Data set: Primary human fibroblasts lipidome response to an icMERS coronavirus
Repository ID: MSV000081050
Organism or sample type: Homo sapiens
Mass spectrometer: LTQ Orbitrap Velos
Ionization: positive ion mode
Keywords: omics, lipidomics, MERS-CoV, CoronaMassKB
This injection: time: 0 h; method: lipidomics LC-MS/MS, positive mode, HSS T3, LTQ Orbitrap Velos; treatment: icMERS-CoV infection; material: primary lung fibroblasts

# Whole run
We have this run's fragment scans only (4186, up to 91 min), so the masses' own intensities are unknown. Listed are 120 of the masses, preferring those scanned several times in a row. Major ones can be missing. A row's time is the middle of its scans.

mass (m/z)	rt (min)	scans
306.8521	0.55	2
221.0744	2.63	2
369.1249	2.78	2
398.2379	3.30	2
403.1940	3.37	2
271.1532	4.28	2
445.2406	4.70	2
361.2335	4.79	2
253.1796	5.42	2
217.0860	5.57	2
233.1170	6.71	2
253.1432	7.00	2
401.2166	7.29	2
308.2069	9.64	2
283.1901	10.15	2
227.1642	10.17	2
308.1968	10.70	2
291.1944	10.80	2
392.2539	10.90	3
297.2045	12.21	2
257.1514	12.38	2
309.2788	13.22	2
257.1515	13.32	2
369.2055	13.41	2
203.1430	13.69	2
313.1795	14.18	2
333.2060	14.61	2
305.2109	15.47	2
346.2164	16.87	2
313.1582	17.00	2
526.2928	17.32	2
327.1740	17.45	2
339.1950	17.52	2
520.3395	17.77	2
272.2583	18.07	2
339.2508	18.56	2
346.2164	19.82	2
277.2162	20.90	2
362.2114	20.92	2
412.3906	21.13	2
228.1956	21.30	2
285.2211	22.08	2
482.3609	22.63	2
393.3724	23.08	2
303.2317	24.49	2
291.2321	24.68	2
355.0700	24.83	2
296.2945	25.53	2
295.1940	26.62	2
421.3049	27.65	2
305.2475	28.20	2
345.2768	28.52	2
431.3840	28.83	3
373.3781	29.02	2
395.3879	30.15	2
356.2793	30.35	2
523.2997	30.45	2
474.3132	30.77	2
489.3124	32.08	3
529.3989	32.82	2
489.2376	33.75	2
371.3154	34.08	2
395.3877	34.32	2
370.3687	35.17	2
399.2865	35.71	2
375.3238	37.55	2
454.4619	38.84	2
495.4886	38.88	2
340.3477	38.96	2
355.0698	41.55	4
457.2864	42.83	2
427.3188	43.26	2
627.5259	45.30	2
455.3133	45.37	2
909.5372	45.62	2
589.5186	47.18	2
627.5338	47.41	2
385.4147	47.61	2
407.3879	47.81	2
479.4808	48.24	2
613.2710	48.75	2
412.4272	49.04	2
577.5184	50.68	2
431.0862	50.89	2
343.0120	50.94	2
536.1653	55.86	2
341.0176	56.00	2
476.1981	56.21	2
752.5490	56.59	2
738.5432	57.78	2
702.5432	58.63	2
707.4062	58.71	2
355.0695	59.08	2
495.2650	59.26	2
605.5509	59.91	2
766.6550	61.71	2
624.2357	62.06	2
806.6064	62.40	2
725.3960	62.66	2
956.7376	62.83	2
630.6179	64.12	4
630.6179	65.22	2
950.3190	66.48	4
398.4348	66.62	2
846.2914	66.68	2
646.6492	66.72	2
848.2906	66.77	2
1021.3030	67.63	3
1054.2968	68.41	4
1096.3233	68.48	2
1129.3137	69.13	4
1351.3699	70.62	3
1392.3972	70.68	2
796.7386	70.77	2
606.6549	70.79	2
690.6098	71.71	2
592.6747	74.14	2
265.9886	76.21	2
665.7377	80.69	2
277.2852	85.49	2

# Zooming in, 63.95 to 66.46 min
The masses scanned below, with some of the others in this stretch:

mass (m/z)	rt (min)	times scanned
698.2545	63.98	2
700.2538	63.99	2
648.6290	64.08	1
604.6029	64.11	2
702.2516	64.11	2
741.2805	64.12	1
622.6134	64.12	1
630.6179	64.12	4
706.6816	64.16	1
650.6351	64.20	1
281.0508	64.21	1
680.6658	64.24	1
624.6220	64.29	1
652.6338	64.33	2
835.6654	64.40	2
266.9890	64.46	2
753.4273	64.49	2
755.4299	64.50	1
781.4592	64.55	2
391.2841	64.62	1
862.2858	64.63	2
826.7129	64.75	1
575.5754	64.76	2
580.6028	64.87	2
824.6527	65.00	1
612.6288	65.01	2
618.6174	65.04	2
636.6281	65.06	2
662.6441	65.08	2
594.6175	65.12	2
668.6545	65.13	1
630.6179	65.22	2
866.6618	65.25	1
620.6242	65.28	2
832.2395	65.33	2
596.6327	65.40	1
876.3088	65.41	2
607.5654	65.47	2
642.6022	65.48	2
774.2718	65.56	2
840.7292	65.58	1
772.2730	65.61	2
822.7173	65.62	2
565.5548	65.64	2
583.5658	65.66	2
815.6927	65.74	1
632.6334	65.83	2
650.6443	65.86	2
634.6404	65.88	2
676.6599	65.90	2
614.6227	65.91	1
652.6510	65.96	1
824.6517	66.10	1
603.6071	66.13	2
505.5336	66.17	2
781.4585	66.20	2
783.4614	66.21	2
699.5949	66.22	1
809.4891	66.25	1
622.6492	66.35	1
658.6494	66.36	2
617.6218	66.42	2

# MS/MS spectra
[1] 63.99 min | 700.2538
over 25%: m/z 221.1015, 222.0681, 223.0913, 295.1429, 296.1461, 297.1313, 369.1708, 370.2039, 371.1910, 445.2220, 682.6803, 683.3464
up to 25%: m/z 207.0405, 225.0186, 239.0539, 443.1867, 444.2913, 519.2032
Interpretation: Reads as siloxane background ion. This scan alone may not settle the call. Estimated probability 0.93.

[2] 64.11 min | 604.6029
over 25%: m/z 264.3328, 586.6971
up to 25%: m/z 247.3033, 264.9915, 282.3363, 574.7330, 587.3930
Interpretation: The ion is C40H78NO2+. This scan alone may not settle the call. Some main peaks are unassigned, so the spectrum may be mixed.

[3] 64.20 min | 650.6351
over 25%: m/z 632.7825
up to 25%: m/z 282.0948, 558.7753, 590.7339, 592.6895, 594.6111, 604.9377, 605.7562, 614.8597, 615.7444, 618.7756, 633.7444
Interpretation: Reads as inorganic or metal-containing ion. Estimated probability 0.65.

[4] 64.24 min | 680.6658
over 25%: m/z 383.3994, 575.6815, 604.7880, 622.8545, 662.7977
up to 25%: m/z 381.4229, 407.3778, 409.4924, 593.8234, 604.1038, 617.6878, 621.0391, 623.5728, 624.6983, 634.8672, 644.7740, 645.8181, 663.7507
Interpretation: Reads as inorganic or metal-containing ion. Estimated probability 0.65.

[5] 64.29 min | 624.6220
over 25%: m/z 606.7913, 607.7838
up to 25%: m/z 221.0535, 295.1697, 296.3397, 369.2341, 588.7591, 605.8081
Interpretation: Reads as inorganic or metal-containing ion. Estimated probability 0.65.

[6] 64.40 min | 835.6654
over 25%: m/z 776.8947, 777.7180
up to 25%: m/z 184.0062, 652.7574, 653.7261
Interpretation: The ion is C47H93N2NaO6P+. This scan alone may not settle the call. Some main peaks are unassigned, so the spectrum may be mixed.

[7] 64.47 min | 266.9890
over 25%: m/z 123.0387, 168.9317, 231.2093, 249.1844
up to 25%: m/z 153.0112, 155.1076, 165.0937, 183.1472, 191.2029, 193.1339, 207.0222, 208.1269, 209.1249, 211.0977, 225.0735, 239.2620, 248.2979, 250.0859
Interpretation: Reads as inorganic or metal-containing ion. This scan alone may not settle the call. Estimated probability 0.78.

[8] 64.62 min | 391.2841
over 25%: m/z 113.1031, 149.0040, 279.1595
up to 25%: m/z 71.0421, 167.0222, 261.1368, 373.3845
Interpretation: Ion formula probably C24H39O4+. This scan alone may not settle the call. Some main peaks are unassigned, so the spectrum may be mixed.

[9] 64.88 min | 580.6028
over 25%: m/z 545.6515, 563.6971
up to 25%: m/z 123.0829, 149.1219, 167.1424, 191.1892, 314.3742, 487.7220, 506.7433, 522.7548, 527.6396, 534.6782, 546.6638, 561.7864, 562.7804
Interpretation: Ion formula probably C38H78NO2+. Some main peaks are unassigned, so the spectrum may be mixed.

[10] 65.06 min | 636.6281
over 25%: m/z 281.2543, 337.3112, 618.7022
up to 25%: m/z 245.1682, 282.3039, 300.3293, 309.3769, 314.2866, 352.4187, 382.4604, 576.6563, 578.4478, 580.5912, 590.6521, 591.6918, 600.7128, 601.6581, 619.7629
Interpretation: The ion is C41H82NO3+. This scan alone may not settle the call. Some main peaks are unassigned, so the spectrum may be mixed.

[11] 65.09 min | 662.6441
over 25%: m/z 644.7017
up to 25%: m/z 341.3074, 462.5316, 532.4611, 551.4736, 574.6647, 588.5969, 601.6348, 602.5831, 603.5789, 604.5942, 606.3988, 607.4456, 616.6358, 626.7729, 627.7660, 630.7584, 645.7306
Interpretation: Reads as inorganic or metal-containing ion. Estimated probability 0.65.

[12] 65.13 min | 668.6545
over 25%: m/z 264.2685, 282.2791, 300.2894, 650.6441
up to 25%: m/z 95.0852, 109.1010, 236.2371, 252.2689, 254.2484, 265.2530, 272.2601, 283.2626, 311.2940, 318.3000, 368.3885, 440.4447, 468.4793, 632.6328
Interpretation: Probably Cer 42:0;O3, C42H85NO4, as [M+H]+. Estimated probability 0.71.
Assigned peaks:
- 650.6441 = C42H84NO3+ (loss of H2O)
- 632.6328 = C42H82NO2+ (loss of 2 H2O)
- 368.3885 = C24H50NO+
- 318.3000 = C18H40NO3+
- 311.2940 = C20H39O2+
- 300.2894 = C18H38NO2+
- 283.2626 = C18H35O2+
- 282.2791 = C18H36NO+
- 265.2530 = C18H33O+
- 264.2685 = C18H34N+
- 252.2689 = C17H34N+

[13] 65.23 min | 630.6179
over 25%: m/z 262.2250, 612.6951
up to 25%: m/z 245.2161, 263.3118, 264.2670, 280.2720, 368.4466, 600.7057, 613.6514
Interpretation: The ion is C42H80NO2+. This scan alone may not settle the call. Some main peaks are unassigned, so the spectrum may be mixed.

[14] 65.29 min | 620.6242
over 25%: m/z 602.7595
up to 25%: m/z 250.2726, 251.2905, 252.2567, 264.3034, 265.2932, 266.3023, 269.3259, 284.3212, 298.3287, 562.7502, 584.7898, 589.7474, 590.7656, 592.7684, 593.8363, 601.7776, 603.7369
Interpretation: Reads as inorganic or metal-containing ion. Estimated probability 0.65.

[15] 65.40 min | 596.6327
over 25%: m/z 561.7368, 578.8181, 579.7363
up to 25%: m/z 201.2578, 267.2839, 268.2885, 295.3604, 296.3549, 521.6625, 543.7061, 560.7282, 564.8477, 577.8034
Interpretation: Reads as inorganic or metal-containing ion. Estimated probability 0.65.

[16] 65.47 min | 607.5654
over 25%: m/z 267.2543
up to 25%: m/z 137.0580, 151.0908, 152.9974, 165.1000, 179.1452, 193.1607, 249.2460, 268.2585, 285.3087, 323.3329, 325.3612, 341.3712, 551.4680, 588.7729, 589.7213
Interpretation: The ion is C39H75O4+. This scan alone may not settle the call.

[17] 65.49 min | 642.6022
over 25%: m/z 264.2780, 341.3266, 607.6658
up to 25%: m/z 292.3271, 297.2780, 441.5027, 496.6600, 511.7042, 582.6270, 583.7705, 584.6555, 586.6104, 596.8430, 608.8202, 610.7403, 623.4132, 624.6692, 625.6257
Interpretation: Ion formula probably C39H80NO5+. Some main peaks are unassigned, so the spectrum may be mixed.

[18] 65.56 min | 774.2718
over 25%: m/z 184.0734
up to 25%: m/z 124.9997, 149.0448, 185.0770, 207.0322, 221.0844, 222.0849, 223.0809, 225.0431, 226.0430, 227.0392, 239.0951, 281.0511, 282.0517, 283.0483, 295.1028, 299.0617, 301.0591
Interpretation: Reads as siloxane background ion. Estimated probability 0.95.

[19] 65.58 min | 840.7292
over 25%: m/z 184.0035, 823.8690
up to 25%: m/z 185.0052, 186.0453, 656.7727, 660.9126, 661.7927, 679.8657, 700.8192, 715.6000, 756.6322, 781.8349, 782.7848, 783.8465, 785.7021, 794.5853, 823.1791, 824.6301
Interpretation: Ion formula probably C50H98NO8+. This ion alone may not settle the call. Some main peaks are unassigned, so the spectrum may be mixed.

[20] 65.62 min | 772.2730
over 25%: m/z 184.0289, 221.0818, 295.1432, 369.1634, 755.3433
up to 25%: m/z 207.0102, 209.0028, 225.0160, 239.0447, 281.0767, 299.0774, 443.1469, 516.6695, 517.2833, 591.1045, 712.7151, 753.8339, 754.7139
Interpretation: Reads as siloxane background ion. This scan alone may not settle the call. Estimated probability 0.93.

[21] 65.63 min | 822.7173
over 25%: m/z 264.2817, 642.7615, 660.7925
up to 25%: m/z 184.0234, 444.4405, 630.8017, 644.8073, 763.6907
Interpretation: The ion is C50H96NO7+. This scan alone may not settle the call. Some main peaks are unassigned, so the spectrum may be mixed.

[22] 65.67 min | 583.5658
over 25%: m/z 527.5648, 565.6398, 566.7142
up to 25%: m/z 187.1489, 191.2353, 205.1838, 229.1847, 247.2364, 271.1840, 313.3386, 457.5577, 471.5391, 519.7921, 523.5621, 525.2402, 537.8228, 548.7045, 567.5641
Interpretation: Ion formula probably C37H75O4+. This scan alone may not settle the call.

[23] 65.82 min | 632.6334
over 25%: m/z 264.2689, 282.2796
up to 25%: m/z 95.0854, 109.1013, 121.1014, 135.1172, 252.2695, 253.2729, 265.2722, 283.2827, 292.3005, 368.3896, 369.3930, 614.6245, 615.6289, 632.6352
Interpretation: The fragments point to ceramide: Cer 18:1;O2/24:0, C42H83NO3, [M+H-H2O]+.
Assigned peaks:
- 632.6352 = precursor
- 368.3896 = C24H50NO+
- 282.2796 = C18H36NO+
- 264.2689 = C18H34N+
- 252.2695 = C17H34N+

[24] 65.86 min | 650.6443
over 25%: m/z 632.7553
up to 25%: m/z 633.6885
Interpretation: The ion is C42H84NO3+. This scan alone may not settle the call. Some main peaks are unassigned, so the spectrum may be mixed.

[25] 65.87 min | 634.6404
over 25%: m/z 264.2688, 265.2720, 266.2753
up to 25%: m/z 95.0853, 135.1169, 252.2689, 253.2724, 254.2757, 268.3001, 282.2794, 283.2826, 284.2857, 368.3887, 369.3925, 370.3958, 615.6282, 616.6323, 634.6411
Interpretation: The ion is C42H82NO2+. The selected precursor is its M+2 isotope peak.

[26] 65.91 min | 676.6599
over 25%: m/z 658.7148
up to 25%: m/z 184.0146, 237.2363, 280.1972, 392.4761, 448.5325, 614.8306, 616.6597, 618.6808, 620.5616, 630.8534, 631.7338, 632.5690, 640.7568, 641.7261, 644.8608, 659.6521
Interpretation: The ion is C44H86NO3+. This scan alone may not settle the call.

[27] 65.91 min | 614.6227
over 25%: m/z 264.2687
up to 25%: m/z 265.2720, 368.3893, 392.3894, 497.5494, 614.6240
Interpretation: Appears at about the same time as scan 23, and the two masses fit one molecule, C42H83NO3, as [M+H-H2O]+ there and [M+H-2H2O]+ here. A weak lead: Cer 42:1;O2, C42H83NO3, [M+H-2H2O]+. Estimated probability 0.58.
Assigned peaks:
- 614.6240 = precursor
- 264.2687 = C18H34N+

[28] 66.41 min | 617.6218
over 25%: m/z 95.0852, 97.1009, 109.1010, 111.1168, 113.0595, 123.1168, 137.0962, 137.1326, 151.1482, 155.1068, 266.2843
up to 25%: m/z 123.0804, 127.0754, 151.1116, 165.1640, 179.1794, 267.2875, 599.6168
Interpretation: Low-mass fragments fit 165.1640 C12H21+, 155.1068 C9H15O2+, 151.1482 C11H19+, 151.1116 C10H15O+, 137.1326 C10H17+, 137.0962 C9H13O+, 127.0754 C7H11O2+, 123.1168 C9H15+, 123.0804 C8H11O+, 113.0595 C6H9O2+, 111.1168 C8H15+, 109.1010 C8H13+, 97.1009 C7H13+, 95.0852 C7H11+.

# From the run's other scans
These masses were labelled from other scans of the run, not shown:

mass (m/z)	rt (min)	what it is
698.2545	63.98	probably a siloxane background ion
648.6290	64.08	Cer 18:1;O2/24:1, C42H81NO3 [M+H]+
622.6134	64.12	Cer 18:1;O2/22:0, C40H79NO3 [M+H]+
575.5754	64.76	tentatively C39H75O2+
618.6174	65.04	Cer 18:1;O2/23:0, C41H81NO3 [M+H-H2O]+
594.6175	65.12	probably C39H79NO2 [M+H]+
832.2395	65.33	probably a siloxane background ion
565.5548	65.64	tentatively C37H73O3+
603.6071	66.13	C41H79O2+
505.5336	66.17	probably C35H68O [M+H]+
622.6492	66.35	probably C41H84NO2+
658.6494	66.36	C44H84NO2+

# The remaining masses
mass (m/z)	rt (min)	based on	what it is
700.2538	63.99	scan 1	probably a siloxane background ion
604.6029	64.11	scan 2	probably C40H78NO2+ (the spectrum may be mixed)
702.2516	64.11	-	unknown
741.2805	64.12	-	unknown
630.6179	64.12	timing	probably [M+H-H2O]+ of the molecule that gives 648.6290 (Cer 18:1;O2/24:1)
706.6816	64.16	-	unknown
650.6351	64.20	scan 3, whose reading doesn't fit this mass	unknown
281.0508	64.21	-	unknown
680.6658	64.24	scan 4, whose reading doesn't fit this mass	unknown
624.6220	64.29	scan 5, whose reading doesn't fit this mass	unknown
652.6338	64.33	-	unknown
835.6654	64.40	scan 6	probably C47H93N2NaO6P+ (the spectrum may be mixed)
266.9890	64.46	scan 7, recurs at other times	probably an inorganic or metal-containing ion (perhaps background, or a peak's tail)
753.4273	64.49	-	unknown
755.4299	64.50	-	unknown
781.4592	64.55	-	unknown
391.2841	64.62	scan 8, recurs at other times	tentatively C24H39O4+ (the spectrum may be mixed) (perhaps background, or a peak's tail)
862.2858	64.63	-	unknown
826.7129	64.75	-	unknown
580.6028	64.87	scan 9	tentatively C38H78NO2+ (the spectrum may be mixed)
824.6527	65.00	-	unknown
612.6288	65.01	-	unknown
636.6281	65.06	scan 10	probably C41H82NO3+ (the spectrum may be mixed)
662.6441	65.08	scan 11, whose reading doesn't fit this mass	unknown
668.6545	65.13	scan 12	likely Cer 42:0;O3, C42H85NO4 [M+H]+
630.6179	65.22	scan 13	probably C42H80NO2+ (the spectrum may be mixed)
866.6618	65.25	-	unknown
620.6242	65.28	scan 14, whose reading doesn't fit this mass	unknown
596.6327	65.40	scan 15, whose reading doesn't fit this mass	unknown
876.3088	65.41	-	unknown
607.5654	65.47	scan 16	probably C39H75O4+
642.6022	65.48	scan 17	tentatively C39H80NO5+ (the spectrum may be mixed)
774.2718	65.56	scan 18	probably a siloxane background ion
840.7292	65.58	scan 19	tentatively C50H98NO8+ (the spectrum may be mixed)
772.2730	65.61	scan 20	probably a siloxane background ion
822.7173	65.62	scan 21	probably C50H96NO7+ (the spectrum may be mixed)
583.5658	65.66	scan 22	tentatively C37H75O4+
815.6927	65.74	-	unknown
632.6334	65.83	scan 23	Cer 18:1;O2/24:0, C42H83NO3 [M+H-H2O]+
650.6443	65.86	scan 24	probably C42H84NO3+ (the spectrum may be mixed)
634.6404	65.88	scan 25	perhaps an isotope peak of C42H82NO2+
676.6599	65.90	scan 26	probably C44H86NO3+
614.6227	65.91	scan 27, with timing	probably [M+H-2H2O]+ of the molecule that gives 632.6334 (Cer 18:1;O2/24:0)
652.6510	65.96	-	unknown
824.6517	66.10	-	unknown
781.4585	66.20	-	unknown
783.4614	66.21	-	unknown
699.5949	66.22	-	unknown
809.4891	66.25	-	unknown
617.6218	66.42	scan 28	unknown

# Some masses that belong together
- At 64.08 min, 2 masses probably come from one molecule, Cer 18:1;O2/24:1 (C42H81NO3): 648.6290 [M+H]+ and 630.6179 [M+H-H2O]+.
- At 65.83 min, 2 masses probably come from one molecule, Cer 18:1;O2/24:0 (C42H83NO3): 632.6334 [M+H-H2O]+ and 614.6227 [M+H-2H2O]+.